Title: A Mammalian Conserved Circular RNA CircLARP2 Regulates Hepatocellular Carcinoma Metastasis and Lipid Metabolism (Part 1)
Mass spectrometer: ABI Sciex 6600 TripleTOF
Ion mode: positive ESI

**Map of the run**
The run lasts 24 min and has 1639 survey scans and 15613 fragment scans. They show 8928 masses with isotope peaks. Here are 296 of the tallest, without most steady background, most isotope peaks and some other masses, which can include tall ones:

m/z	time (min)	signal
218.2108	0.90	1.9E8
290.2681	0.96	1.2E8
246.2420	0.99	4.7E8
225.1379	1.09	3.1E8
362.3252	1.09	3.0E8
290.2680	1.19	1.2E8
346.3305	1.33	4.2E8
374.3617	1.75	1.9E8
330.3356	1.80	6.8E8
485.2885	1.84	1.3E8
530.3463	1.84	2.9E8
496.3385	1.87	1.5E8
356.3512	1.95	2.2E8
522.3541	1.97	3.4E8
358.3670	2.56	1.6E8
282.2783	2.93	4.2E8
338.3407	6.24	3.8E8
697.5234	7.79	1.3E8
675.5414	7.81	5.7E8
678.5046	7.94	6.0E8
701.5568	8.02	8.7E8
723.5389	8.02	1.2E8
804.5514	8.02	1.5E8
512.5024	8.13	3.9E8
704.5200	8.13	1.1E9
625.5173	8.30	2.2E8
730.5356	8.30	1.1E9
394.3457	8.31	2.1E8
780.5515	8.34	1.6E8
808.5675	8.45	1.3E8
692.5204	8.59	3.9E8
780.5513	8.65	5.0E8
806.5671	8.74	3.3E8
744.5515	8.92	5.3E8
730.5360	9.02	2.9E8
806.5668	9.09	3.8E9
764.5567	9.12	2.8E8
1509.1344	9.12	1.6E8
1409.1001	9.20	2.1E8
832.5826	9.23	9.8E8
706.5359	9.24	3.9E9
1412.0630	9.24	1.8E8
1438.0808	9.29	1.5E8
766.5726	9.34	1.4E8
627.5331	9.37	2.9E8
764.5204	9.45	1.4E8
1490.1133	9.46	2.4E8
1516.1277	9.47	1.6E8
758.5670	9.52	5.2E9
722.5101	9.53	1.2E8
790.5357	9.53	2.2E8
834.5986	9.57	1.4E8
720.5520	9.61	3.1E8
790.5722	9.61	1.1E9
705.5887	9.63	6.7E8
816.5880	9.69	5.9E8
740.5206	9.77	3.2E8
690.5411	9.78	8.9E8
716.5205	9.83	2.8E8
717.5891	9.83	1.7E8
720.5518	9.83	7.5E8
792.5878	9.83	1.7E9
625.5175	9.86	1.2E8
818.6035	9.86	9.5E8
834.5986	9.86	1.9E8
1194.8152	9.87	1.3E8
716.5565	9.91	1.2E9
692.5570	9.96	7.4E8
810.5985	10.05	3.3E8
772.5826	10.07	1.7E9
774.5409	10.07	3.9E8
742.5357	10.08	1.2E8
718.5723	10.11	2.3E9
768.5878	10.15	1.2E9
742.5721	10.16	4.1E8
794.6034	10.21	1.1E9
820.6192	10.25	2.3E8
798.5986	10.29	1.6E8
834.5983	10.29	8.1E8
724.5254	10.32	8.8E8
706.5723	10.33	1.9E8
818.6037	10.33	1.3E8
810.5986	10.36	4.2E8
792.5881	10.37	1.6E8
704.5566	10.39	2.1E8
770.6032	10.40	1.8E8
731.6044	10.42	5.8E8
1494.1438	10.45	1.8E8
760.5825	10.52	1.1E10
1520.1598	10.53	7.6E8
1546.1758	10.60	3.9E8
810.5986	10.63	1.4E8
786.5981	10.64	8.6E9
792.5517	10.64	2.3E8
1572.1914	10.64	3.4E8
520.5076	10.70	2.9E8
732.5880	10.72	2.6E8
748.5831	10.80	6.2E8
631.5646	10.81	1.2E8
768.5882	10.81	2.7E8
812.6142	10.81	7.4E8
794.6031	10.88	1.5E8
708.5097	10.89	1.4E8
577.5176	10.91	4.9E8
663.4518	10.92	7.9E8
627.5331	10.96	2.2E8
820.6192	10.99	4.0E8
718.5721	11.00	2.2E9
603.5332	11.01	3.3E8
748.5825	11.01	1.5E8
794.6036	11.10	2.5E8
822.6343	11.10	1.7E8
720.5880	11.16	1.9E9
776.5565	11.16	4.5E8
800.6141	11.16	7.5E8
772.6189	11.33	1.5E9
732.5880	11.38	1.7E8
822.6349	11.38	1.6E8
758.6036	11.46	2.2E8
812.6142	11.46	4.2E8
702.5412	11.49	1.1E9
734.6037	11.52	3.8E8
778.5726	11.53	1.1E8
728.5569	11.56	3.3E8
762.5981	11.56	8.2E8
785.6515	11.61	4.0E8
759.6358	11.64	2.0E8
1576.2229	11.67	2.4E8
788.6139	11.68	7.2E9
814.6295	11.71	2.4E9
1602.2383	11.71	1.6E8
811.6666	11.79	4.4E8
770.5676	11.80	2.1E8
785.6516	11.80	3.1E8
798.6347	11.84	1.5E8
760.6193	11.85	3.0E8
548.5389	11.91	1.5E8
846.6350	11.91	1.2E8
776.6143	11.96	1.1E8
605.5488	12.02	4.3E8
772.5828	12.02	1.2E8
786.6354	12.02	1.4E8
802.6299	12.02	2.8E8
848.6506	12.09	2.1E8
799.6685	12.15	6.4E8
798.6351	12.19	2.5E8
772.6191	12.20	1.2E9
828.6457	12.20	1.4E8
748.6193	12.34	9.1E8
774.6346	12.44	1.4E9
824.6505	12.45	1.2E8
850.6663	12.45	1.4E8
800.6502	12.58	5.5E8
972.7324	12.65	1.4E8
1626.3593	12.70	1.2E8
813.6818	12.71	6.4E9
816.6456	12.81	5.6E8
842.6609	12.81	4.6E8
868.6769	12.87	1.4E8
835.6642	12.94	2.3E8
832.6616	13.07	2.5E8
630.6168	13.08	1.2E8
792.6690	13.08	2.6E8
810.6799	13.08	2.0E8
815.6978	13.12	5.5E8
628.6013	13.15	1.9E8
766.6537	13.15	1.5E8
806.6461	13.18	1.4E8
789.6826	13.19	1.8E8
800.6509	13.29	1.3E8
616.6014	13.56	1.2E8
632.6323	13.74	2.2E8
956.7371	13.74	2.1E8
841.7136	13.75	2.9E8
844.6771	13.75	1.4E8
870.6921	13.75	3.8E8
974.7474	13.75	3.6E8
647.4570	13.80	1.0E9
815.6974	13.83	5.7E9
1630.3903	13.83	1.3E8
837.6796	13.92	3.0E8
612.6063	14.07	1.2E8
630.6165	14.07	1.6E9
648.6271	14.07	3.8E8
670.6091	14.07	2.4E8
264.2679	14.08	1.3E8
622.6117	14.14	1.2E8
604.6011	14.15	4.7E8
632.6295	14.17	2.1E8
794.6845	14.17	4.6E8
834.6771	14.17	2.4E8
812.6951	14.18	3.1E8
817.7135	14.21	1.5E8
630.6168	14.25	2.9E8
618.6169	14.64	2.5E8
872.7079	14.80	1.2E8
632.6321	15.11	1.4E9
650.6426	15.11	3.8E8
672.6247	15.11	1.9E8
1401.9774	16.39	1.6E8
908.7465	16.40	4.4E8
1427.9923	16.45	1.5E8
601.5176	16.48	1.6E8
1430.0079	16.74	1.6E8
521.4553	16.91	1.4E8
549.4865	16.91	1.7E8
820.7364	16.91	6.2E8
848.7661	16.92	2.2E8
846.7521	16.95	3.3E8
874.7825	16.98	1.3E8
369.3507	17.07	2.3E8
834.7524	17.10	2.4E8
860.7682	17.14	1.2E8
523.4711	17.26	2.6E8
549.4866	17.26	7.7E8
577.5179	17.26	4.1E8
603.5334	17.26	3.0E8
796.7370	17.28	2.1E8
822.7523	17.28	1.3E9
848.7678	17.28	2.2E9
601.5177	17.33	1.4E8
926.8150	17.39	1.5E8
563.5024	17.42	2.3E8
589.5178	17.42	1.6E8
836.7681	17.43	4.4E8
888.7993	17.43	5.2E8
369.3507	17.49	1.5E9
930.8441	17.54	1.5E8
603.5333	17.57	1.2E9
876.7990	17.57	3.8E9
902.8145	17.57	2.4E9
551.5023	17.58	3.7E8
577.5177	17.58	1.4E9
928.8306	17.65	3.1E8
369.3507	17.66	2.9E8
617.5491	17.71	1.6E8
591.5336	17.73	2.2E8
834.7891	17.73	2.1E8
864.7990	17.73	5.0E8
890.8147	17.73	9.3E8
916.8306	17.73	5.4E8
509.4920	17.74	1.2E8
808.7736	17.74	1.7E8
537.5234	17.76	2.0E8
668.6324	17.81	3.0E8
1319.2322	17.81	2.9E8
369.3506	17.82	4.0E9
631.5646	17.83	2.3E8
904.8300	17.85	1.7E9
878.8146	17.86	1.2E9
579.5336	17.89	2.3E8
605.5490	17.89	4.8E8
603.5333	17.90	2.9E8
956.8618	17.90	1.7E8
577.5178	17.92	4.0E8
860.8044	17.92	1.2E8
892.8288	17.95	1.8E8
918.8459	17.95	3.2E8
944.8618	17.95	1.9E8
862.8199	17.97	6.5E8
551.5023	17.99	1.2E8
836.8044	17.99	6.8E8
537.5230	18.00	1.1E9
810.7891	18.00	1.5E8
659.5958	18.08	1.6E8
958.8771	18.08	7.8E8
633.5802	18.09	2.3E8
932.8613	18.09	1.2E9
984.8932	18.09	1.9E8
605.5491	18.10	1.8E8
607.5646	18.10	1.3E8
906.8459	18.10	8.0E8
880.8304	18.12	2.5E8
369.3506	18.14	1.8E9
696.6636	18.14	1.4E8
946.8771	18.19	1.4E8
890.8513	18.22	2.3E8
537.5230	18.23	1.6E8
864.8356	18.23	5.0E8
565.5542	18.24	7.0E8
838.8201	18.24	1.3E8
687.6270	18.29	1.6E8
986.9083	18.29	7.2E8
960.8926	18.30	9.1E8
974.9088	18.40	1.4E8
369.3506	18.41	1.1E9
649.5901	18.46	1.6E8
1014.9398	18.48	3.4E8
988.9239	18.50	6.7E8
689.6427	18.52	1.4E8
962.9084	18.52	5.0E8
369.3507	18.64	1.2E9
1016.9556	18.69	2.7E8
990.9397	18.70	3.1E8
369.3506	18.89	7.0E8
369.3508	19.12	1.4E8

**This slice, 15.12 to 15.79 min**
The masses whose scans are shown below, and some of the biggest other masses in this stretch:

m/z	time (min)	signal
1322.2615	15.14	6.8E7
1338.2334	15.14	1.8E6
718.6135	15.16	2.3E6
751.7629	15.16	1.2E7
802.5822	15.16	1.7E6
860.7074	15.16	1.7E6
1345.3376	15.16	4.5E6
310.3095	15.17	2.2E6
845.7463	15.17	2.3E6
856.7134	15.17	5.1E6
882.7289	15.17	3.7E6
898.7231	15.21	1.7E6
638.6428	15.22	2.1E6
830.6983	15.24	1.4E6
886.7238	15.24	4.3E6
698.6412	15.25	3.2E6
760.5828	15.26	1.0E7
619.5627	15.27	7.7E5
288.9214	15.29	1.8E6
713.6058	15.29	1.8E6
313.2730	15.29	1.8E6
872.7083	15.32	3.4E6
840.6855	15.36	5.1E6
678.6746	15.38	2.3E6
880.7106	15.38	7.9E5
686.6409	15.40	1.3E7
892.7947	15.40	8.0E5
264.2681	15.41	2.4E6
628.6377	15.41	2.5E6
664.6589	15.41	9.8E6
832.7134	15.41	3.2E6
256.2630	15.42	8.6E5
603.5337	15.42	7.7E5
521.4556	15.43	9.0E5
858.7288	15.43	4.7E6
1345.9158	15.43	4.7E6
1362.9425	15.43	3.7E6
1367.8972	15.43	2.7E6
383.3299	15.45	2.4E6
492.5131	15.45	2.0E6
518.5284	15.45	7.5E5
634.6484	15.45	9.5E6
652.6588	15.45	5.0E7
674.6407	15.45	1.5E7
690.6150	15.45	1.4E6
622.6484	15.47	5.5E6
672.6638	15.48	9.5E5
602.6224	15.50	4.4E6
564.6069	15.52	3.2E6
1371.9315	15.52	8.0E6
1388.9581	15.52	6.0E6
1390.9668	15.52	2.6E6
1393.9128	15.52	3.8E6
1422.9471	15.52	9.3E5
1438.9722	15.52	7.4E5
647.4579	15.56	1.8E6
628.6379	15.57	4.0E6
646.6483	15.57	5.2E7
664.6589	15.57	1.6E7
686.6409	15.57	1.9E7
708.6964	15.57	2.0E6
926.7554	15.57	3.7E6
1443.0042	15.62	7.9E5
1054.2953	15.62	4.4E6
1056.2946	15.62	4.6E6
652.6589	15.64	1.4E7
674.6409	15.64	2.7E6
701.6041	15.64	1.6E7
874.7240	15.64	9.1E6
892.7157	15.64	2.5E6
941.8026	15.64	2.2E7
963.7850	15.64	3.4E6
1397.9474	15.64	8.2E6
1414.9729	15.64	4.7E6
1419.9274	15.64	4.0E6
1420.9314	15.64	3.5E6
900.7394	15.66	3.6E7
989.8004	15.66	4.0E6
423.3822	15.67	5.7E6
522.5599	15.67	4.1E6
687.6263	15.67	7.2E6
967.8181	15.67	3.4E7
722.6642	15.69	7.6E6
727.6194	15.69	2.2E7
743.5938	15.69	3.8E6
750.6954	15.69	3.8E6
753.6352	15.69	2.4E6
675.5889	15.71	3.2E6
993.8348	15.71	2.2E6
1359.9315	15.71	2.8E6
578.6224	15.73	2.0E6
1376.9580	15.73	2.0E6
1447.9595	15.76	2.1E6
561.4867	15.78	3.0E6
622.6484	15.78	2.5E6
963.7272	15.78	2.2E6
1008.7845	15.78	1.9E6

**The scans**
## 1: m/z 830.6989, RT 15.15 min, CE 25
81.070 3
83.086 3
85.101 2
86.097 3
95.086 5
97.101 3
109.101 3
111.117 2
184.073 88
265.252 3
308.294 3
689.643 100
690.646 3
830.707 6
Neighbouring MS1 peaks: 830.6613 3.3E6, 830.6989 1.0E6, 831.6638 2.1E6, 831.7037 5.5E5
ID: Probably PC O-40:1, C48H96NO7P, as [M+H]+. This scan alone may not settle the call. Confidence 0.82. The spectrum may be mixed.
Annotated peaks:
- 95.086 C7H11+
- 184.073 C5H15NO4P+
- 689.643 C45H85O4+
- 830.707 C48H97NO7P+ precursor

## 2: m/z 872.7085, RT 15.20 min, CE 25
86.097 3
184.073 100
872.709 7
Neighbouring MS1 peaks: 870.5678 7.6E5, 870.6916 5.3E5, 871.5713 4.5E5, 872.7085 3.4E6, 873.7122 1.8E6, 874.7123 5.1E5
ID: Likely formula C50H98NO8P ([M+H]+, ion C50H99NO8P+). Confidence 1.00. Class: Glycerophospholipids.
Annotated peaks:
- 184.073 C5H15NO4P+
- 872.709 C50H99NO8P+ precursor

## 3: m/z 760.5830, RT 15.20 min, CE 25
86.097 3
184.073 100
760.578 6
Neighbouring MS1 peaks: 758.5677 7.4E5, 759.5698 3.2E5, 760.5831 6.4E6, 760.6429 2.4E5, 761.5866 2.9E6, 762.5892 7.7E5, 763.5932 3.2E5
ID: Likely formula C42H82NO8P ([M+H]+, ion C42H83NO8P+). Confidence 0.94. Class: Glycerophospholipids.
Annotated peaks:
- 184.073 C5H15NO4P+
- 760.578 C42H83NO8P+ precursor

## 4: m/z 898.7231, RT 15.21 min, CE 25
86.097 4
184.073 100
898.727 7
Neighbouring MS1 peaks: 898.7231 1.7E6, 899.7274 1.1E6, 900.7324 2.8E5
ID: Likely formula C52H100NO8P ([M+H]+, ion C52H101NO8P+). Confidence 0.99. Class: Glycerophospholipids.
Annotated peaks:
- 86.097 C5H12N+
- 184.073 C5H15NO4P+
- 898.727 C52H101NO8P+ precursor

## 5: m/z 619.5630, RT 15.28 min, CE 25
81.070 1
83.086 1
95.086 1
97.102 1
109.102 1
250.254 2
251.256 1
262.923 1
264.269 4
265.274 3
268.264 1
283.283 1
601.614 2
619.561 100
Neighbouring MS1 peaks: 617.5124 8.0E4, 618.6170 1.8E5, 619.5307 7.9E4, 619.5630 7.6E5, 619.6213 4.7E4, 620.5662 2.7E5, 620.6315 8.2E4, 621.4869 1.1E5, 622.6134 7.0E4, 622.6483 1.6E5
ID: Low-mass fragments fit 109.102 C8H13+, 97.102 C7H13+, 95.086 C7H11+, 83.086 C6H11+, 81.070 C6H9+.

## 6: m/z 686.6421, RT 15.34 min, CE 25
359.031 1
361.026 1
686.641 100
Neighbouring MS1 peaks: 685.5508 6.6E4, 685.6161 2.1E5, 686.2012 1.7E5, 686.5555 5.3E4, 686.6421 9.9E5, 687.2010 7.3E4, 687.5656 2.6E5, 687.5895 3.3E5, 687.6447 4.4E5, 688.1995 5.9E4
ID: Composition C43H85NNaO3+; not identified further. This ion alone may not settle the call.

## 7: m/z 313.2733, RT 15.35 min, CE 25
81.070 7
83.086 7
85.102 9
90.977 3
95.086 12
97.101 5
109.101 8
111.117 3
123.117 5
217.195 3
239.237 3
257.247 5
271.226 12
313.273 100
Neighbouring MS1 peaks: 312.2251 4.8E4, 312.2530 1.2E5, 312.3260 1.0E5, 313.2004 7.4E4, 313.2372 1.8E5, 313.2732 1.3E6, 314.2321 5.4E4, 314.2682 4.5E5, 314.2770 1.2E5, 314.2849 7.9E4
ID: Composition C19H37O3+; not identified further. May be an in-source fragment. Confidence 0.99.
Annotated peaks:
- 81.070 C6H9+
- 83.086 C6H11+
- 85.102 C6H13+
- 95.086 C7H11+
- 97.101 C7H13+
- 109.101 C8H13+
- 111.117 C8H15+
- 123.117 C9H15+
- 217.195 C16H25+
- 239.237 C16H31O+ (loss of C3H6O2)
- 257.247 C16H33O2+ (loss of C3H4O)
- 313.273 C19H37O3+ precursor

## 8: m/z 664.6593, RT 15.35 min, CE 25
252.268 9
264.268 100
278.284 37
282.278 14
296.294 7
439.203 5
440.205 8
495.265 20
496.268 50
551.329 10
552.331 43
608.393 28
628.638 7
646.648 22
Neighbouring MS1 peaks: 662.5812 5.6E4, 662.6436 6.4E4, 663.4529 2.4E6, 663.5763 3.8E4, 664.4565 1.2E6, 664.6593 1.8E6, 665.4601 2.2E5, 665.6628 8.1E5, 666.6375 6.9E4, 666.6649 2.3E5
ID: Level 3: Cer 43:1;O2 | C43H85NO3 | [M+H]+.
Annotated peaks:
- 252.268 C17H34N+
- 264.268 C18H34N+
- 278.284 C19H36N+
- 282.278 C18H36NO+
- 628.638 C43H82NO+ (loss of 2 H2O)

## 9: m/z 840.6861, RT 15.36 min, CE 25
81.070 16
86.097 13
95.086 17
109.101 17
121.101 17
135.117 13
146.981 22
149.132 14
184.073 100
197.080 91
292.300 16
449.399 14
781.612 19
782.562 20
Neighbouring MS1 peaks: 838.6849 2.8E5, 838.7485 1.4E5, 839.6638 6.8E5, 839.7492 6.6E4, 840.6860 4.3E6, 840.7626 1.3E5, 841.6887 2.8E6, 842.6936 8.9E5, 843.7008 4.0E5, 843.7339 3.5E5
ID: Low-mass fragments fit 149.132 C11H17+, 135.117 C10H15+, 121.101 C9H13+, 109.101 C8H13+, 95.086 C7H11+, 86.097 C5H12N+, 81.070 C6H9+.

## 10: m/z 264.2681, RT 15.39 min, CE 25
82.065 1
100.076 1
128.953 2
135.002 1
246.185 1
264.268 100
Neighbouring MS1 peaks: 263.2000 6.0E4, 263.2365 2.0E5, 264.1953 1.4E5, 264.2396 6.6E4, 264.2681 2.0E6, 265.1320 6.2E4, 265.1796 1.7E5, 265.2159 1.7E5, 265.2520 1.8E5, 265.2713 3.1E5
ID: Composition C18H34N+; not identified further. This ion alone may not settle the call.

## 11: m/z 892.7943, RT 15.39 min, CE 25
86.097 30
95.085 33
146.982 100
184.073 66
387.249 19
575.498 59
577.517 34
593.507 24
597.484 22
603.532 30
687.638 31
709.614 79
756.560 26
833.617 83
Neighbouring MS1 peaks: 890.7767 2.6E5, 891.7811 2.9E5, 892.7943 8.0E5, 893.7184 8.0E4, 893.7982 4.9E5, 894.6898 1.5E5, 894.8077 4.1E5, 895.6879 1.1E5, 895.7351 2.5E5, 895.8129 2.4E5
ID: Low-mass fragments fit 95.085 C7H11+, 86.097 C5H12N+.

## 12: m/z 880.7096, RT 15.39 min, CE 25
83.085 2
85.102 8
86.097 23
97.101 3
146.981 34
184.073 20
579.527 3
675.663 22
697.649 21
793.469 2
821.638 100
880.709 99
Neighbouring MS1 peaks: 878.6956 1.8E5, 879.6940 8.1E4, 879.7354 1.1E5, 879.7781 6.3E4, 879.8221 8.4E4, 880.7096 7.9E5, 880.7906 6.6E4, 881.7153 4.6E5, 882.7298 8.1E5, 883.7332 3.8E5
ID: Probably PC O-42:1, C50H100NO7P, as [M+Na]+. Confidence 0.73.
Annotated peaks:
- 85.102 C6H13+
- 86.097 C5H12N+
- 146.981 C2H5NaO4P+
- 821.638 C47H91NaO7P+ (loss of C3H9N)
- 880.709 C50H100NNaO7P+ precursor

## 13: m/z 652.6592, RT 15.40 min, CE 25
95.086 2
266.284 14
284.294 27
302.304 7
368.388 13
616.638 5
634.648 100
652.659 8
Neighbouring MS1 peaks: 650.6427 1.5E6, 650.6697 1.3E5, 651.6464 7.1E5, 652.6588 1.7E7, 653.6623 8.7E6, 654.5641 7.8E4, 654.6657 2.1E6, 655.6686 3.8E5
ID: C42H85NO3, seen as [M+H]+: Cer 42:0;O2. Class: ceramide.
Annotated peaks:
- 95.086 C7H11+
- 266.284 C18H36N+
- 284.294 C18H38NO+
- 368.388 C24H50NO+
- 616.638 C42H82NO+ (loss of 2 H2O)
- 652.659 C42H86NO3+ precursor

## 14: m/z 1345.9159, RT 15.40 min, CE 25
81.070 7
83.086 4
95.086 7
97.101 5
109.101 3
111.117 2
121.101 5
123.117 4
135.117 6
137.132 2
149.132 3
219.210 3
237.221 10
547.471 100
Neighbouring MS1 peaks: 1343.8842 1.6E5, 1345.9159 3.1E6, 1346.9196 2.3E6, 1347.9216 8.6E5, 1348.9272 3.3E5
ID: Ion formula probably C73H135O17P2+. Some main peaks are unassigned, so the spectrum may be mixed.

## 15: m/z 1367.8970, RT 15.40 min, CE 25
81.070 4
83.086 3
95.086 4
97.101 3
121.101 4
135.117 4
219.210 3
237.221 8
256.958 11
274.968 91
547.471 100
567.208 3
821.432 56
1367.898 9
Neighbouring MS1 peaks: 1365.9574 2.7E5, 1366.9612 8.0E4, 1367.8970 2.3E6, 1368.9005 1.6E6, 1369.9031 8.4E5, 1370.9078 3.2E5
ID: Comes out with scan 14, and together they fit one molecule, C73H134O17P2, as [M+H]+ there and [M+Na]+ here. The ion is then C73H134NaO17P2+.

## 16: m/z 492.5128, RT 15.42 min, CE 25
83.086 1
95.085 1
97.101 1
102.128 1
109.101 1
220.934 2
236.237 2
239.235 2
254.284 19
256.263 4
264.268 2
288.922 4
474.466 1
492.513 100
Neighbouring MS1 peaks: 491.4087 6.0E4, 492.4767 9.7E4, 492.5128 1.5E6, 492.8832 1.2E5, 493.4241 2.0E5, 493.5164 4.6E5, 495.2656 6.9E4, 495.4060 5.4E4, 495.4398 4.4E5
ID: Ion formula probably C33H66NO+. Confidence 0.57.
Annotated peaks:
- 83.086 C6H11+
- 95.085 C7H11+
- 97.101 C7H13+
- 102.128 C6H16N+
- 109.101 C8H13+
- 236.237 C16H30N+
- 254.284 C17H36N+
- 256.263 C16H34NO+
- 264.268 C18H34N+
- 492.513 C33H66NO+ precursor
Structure candidates for C33H65NO [M+H]+, most likely first:
- CCCCCCCCC=CCCCCCCCNC(=O)CCCCCCCCCCCCCCC (in silico), p=0.16
- other, p=0.84

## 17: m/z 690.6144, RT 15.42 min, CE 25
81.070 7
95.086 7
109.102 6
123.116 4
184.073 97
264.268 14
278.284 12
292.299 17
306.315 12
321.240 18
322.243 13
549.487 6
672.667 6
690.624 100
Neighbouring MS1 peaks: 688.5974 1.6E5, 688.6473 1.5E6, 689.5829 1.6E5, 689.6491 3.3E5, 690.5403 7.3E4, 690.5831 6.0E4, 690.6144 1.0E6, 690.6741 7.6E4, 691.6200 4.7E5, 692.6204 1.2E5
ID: Comes out with scan 13, and the two masses fit one molecule, C42H85NO3, as [M+H]+ there and [M+K]+ here. From this scan alone: Low-mass fragments fit 109.102 C8H13+, 95.086 C7H11+, 81.070 C6H9+. Ranked ion formulas (unconfirmed): C40H85NO5P+ 0.35.

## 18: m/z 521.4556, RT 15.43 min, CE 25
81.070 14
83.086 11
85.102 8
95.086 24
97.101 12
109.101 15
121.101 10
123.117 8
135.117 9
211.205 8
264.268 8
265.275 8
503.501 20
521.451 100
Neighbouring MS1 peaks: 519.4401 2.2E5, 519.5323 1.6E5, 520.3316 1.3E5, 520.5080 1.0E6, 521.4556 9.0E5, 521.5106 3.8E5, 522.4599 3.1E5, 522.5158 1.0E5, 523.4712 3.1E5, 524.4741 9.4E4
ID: Low-mass fragments fit 135.117 C10H15+, 123.117 C9H15+, 121.101 C9H13+, 109.101 C8H13+, 97.101 C7H13+, 95.086 C7H11+, 85.102 C6H13+, 83.086 C6H11+, 81.070 C6H9+.

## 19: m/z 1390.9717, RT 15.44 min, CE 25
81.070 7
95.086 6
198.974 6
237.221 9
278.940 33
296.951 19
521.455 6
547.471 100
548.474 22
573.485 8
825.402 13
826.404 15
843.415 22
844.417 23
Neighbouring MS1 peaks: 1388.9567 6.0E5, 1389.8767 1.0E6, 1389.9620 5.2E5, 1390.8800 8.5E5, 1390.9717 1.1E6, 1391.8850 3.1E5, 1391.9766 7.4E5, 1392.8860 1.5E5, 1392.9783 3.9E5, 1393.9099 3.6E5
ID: Ion formula probably C75H142NO17P2+. This spectrum alone may not be enough to confirm it. Some main peaks are unassigned, so the spectrum may be mixed.

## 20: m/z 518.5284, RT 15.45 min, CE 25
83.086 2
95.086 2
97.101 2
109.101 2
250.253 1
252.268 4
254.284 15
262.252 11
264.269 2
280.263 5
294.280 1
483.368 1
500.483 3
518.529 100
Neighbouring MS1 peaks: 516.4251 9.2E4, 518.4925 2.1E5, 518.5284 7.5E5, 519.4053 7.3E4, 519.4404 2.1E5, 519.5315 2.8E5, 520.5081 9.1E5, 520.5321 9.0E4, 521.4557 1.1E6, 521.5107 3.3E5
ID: Ranked ion formulas (unconfirmed): C35H68NO+ 0.89. Under C35H68NO+: fragment formulas: 294.280 C19H36NO+, 280.263 C18H34NO+, 264.269 C18H34N+, 262.252 C18H32N+, 254.284 C17H36N+, 250.253 C17H32N+, 109.101 C8H13+, 97.101 C7H13+, 95.086 C7H11+, 83.086 C6H11+.

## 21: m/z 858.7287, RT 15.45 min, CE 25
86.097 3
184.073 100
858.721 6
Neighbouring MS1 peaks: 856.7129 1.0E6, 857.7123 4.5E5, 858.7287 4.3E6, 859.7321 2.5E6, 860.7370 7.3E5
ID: Comes out with scan 12, and the two masses fit one molecule, C50H100NO7P, as [M+Na]+ there and [M+H]+ here. Lipid PC O-42:1 (C50H100NO7P, [M+H]+); chains and positions are not fixed. Confidence 1.00.
Annotated peaks:
- 184.073 C5H15NO4P+

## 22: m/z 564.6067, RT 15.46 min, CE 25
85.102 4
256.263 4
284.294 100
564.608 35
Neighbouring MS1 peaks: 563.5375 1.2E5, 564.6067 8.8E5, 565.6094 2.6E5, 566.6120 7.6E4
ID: Ion formula probably C38H78NO+. Confidence 0.59.
Annotated peaks:
- 85.102 C6H13+
- 284.294 C18H38NO+
- 564.608 C38H78NO+ precursor
Structure candidates for C38H77NO [M+H]+, most likely first:
- CCCCCCCCCCCCCCCCCCCCNC(=O)CCCCCCCCCCCCCCCCC (in silico), p=0.10
- other, p=0.90

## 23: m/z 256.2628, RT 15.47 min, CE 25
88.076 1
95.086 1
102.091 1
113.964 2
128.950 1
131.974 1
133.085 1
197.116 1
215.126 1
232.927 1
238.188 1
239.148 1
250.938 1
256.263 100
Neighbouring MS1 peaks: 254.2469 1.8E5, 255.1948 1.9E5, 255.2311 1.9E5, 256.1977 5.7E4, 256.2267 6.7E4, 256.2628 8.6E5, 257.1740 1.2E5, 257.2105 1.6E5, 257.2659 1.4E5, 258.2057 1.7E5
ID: Likely formula C16H33NO ([M+H]+, ion C16H34NO+).

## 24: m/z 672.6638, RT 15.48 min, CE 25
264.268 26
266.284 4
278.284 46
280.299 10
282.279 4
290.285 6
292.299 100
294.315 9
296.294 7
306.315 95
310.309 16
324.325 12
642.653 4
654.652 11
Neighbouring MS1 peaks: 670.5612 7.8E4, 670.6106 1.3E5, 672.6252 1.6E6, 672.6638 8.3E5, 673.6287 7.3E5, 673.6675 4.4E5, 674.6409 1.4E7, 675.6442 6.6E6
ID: Ion formula probably C45H86NO2+. Confidence 0.64. The spectrum may be mixed.
Annotated peaks:
- 264.268 C18H34N+
- 278.284 C19H36N+
- 282.279 C18H36NO+
- 290.285 C20H36N+
- 292.299 C20H38N+
- 294.315 C20H40N+
- 324.325 C21H42NO+
- 642.653 C44H84NO+ (loss of CH2O)

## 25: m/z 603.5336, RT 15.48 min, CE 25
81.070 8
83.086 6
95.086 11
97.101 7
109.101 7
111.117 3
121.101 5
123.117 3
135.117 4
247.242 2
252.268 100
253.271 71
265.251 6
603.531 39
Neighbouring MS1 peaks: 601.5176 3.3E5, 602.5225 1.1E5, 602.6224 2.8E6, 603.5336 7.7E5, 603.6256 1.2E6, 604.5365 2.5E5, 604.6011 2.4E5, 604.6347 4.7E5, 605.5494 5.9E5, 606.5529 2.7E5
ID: Ion formula probably C39H71O4+. This spectrum alone may not be enough to confirm it. Some main peaks are unassigned, so the spectrum may be mixed. The spectrum may be mixed.

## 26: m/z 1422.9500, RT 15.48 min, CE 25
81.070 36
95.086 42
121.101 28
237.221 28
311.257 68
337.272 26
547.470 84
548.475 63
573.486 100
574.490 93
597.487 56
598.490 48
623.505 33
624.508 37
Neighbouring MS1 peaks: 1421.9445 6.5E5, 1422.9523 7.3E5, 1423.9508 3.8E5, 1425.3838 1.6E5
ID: Low-mass fragments fit 121.101 C9H13+, 95.086 C7H11+, 81.070 C6H9+.

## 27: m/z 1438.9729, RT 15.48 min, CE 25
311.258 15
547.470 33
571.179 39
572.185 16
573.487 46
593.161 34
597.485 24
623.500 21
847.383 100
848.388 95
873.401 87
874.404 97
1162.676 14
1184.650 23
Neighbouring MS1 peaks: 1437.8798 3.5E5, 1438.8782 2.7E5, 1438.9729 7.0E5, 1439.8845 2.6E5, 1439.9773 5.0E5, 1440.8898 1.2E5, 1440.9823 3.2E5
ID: Ion formula probably C79H142NO17P2+. This ion alone may not settle the call. Some main peaks are unassigned, so the spectrum may be mixed.

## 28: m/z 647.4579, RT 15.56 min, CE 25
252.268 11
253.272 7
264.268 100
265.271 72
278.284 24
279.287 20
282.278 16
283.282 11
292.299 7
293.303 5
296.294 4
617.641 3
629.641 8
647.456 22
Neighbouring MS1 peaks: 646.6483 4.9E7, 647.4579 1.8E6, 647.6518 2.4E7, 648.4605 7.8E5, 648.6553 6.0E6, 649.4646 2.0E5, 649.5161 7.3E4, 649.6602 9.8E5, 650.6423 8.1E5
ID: Ion formula probably C42H64O3P+. This scan alone may not settle the call. Some main peaks are unassigned, so the spectrum may be mixed. The spectrum may be mixed.

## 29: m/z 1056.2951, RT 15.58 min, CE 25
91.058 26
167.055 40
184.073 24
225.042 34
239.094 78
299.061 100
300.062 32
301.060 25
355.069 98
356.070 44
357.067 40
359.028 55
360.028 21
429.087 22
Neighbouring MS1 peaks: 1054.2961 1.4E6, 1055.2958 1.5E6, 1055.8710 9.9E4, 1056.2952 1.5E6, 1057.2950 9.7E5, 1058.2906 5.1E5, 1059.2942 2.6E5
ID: Unknown.

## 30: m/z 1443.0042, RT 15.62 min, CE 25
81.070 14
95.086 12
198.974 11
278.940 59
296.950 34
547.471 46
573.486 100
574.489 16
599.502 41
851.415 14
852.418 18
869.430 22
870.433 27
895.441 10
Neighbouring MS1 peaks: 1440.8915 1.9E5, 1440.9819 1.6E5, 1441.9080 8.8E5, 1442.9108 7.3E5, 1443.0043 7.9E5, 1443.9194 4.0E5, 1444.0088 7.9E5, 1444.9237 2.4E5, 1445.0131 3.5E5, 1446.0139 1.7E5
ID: Low-mass fragments fit 95.086 C7H11+, 81.070 C6H9+.

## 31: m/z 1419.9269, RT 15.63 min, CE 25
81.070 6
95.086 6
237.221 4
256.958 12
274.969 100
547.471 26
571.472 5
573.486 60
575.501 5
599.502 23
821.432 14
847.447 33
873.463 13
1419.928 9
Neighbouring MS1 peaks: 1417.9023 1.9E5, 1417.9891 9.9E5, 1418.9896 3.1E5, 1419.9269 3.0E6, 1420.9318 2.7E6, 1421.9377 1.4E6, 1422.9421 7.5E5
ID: Ion formula probably C77H138NaO17P2+. Some main peaks are unassigned, so the spectrum may be mixed.

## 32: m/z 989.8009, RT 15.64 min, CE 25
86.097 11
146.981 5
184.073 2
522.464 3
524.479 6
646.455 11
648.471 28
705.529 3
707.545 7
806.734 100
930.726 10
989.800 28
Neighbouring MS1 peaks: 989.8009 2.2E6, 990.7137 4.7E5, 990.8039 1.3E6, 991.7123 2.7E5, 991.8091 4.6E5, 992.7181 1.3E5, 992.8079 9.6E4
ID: Composition C57H111N2NaO7P+; not identified further.

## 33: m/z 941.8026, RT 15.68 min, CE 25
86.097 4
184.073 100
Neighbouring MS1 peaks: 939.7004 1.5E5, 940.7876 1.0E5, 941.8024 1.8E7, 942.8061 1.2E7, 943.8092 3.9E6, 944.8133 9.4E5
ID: Ion formula probably C55H110N2O7P+. Confidence 0.72.
Annotated peaks:
- 184.073 C5H15NO4P+

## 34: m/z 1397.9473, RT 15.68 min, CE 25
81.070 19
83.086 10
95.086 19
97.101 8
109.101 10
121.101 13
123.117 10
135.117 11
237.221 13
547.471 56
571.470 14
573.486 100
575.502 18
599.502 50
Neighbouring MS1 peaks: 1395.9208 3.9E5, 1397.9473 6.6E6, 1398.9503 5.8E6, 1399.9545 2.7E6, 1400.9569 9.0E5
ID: Appears at about the same time as scan 31, and together they fit one molecule, C77H138O17P2, as [M+Na]+ there and [M+H]+ here. So this ion is probably C77H139O17P2+.

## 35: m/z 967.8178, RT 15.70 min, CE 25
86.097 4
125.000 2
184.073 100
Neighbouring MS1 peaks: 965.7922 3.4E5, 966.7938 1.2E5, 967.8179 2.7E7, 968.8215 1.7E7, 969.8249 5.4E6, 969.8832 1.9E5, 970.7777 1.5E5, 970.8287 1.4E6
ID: Ion formula probably C57H112N2O7P+. Confidence 0.60.
Annotated peaks:
- 184.073 C5H15NO4P+

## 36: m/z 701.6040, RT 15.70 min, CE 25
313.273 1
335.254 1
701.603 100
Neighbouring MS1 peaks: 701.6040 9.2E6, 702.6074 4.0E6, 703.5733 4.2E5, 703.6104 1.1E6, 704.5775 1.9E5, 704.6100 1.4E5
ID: Likely formula C43H82O5 ([M+Na]+, ion C43H82NaO5+). Confidence 0.89. Class: Glycerolipids. This scan alone may not settle the call.
Annotated peaks:
- 313.273 C19H37O3+
- 701.603 C43H82NaO5+ precursor

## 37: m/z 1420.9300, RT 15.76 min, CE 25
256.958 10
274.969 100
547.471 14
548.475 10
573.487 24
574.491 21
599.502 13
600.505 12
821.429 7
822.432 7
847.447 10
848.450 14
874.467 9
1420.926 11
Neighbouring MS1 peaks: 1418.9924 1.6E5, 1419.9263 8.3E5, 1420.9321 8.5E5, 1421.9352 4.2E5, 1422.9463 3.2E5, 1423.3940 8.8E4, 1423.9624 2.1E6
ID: Unknown.

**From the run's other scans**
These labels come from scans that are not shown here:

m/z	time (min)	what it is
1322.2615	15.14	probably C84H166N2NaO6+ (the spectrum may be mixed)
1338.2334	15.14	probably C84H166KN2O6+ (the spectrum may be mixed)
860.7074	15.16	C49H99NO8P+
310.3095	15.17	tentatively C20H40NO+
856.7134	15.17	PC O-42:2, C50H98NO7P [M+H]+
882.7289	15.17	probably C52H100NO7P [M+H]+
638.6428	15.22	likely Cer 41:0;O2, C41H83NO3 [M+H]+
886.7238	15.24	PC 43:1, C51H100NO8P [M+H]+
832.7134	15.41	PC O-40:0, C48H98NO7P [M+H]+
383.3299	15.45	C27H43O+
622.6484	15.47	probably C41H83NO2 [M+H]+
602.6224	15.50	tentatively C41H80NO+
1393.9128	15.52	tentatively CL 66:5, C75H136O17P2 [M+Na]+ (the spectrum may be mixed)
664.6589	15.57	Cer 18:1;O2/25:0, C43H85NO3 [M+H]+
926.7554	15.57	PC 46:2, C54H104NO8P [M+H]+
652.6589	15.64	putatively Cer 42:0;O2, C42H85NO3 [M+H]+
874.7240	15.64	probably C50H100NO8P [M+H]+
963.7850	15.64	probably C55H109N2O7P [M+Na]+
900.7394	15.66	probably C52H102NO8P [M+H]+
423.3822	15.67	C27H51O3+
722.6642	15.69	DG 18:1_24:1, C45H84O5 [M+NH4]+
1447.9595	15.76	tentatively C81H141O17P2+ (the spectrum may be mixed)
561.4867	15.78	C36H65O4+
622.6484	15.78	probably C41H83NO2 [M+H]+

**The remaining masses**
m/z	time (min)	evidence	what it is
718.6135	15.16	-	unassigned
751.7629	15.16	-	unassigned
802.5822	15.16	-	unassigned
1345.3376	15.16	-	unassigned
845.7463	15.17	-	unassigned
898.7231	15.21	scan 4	probably C52H100NO8P [M+H]+
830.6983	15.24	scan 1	likely PC O-40:1, C48H96NO7P [M+H]+ (the spectrum may be mixed)
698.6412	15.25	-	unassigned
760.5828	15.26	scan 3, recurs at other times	probably C42H82NO8P [M+H]+ (perhaps background, or a peak's tail)
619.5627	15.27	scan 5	unassigned
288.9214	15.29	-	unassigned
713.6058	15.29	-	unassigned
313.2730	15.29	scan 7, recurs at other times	C19H37O3+ (perhaps background, or a peak's tail)
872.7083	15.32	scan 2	probably C50H98NO8P [M+H]+
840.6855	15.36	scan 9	unassigned
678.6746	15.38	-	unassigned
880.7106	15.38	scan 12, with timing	probably [M+Na]+ of the molecule that gives 858.7288 (PC O-42:1)
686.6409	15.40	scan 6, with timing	probably [M+Na]+ of the molecule that gives 664.6589 (Cer 43:1;O2)
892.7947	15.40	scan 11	unassigned
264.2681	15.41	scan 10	probably C18H34N+
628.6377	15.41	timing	probably [M+H-2H2O]+ of the molecule that gives 664.6589 (Cer 43:1;O2)
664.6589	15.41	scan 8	Cer 43:1;O2, C43H85NO3 [M+H]+
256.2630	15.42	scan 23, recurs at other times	probably C16H33NO [M+H]+ (perhaps background, or a peak's tail)
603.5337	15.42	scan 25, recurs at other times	tentatively C39H71O4+ (the spectrum may be mixed) (perhaps background, or a peak's tail)
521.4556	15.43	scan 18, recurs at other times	unassigned (perhaps background, or a peak's tail)
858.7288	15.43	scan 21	PC O-42:1, C50H100NO7P [M+H]+
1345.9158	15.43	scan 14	tentatively C73H135O17P2+ (the spectrum may be mixed), which with 1367.8972 and 1362.9425 fits [M+H]+ of C73H134O17P2
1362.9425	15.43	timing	probably [M+NH4]+ of the molecule that gives 1345.9158 (tentatively C73H134O17P2)
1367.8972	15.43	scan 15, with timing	probably [M+Na]+ of the molecule that gives 1345.9158 (tentatively C73H134O17P2)
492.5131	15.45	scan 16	tentatively C33H66NO+
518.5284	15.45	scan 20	unassigned
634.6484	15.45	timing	probably [M+H-H2O]+ of the molecule that gives 652.6588 (putatively Cer 42:0;O2)
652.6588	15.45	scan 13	putatively Cer 42:0;O2, C42H85NO3 [M+H]+
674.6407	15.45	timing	probably [M+Na]+ of the molecule that gives 652.6588 (putatively Cer 42:0;O2)
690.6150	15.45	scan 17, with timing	probably [M+K]+ of the molecule that gives 652.6588 (putatively Cer 42:0;O2)
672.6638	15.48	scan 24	tentatively C45H86NO2+ (the spectrum may be mixed)
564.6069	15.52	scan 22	tentatively C38H78NO+
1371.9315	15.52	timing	probably [M+H]+ of the molecule that gives 1393.9128 (tentatively CL 66:5)
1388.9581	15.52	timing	probably [M+NH4]+ of the molecule that gives 1393.9128 (tentatively CL 66:5)
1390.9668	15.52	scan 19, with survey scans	probably an isotope peak of 1388.9581, and not the ion that its scan alone suggests
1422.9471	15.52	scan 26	unassigned
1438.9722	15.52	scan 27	tentatively C79H142NO17P2+ (the spectrum may be mixed)
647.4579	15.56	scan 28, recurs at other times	tentatively C42H64O3P+ (the spectrum may be mixed) (perhaps background, or a peak's tail)
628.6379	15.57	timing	probably [M+H-2H2O]+ of the molecule that gives 664.6589 (Cer 18:1;O2/25:0)
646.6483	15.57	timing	probably [M+H-H2O]+ of the molecule that gives 664.6589 (Cer 18:1;O2/25:0)
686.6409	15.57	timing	probably [M+Na]+ of the molecule that gives 664.6589 (Cer 18:1;O2/25:0)
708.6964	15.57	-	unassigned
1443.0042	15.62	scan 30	unassigned
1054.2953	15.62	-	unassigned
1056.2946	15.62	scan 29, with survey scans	probably an isotope peak of 1054.2953
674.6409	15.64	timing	probably [M+Na]+ of the molecule that gives 652.6589 (putatively Cer 42:0;O2)
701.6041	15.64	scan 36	probably C43H82O5 [M+Na]+
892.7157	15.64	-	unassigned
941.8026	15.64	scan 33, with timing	probably [M+H]+ of the molecule that gives 963.7850 (C55H109N2O7P)
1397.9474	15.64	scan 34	probably C77H139O17P2+ (the spectrum may be mixed), which with 1419.9274 and 1414.9729 fits [M+H]+ of C77H138O17P2
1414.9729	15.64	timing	probably [M+NH4]+ of the molecule that gives 1397.9474 (C77H138O17P2)
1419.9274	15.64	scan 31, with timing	probably [M+Na]+ of the molecule that gives 1397.9474 (C77H138O17P2)
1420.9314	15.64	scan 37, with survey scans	probably an isotope peak of 1419.9274
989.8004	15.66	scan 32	probably C57H111N2NaO7P+
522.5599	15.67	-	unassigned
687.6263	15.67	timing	probably [M+H-H2O]+ of the molecule that gives 722.6642 (DG 18:1_24:1)
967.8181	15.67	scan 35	tentatively C57H112N2O7P+
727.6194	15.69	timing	probably [M+Na]+ of the molecule that gives 722.6642 (DG 18:1_24:1)
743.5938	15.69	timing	probably [M+K]+ of the molecule that gives 722.6642 (DG 18:1_24:1)
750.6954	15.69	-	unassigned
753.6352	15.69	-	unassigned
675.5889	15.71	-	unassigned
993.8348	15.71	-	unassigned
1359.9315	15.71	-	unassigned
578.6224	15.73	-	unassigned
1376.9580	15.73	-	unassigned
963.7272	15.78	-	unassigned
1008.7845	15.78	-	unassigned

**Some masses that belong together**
- At 15.41 min, 3 masses probably come from one molecule, Cer 43:1;O2 (C43H85NO3): 664.6589 [M+H]+, 686.6409 [M+Na]+ and 628.6377 [M+H-2H2O]+.
- At 15.43 min, 2 masses probably come from one molecule, PC O-42:1 (C50H100NO7P): 858.7288 [M+H]+ and 880.7106 [M+Na]+.
- At 15.43 min, 3 masses probably come from one molecule, C73H134O17P2: 1345.9158 [M+H]+, 1367.8972 [M+Na]+ and 1362.9425 [M+NH4]+.
- At 15.45 min, 4 masses probably come from one molecule, putatively Cer 42:0;O2 (C42H85NO3): 652.6588 [M+H]+, 674.6407 [M+Na]+, 690.6150 [M+K]+ and 634.6484 [M+H-H2O]+.
- At 15.52 min, 3 masses probably come from one molecule, tentatively CL 66:5 (C75H136O17P2): 1393.9128 [M+Na]+, 1371.9315 [M+H]+ and 1388.9581 [M+NH4]+.
- At 15.57 min, 4 masses probably come from one molecule, Cer 18:1;O2/25:0 (C43H85NO3): 664.6589 [M+H]+, 686.6409 [M+Na]+, 646.6483 [M+H-H2O]+ and 628.6379 [M+H-2H2O]+.
- At 15.64 min, 2 masses probably come from one molecule, putatively Cer 42:0;O2 (C42H85NO3): 652.6589 [M+H]+ and 674.6409 [M+Na]+.
- At 15.64 min, 2 masses probably come from one molecule, C55H109N2O7P: 963.7850 [M+Na]+ and 941.8026 [M+H]+.
- At 15.64 min, 3 masses probably come from one molecule, C77H138O17P2: 1397.9474 [M+H]+, 1419.9274 [M+Na]+ and 1414.9729 [M+NH4]+.
- At 15.69 min, 4 masses probably come from one molecule, DG 18:1_24:1 (C45H84O5): 722.6642 [M+NH4]+, 727.6194 [M+Na]+, 743.5938 [M+K]+ and 687.6263 [M+H-H2O]+.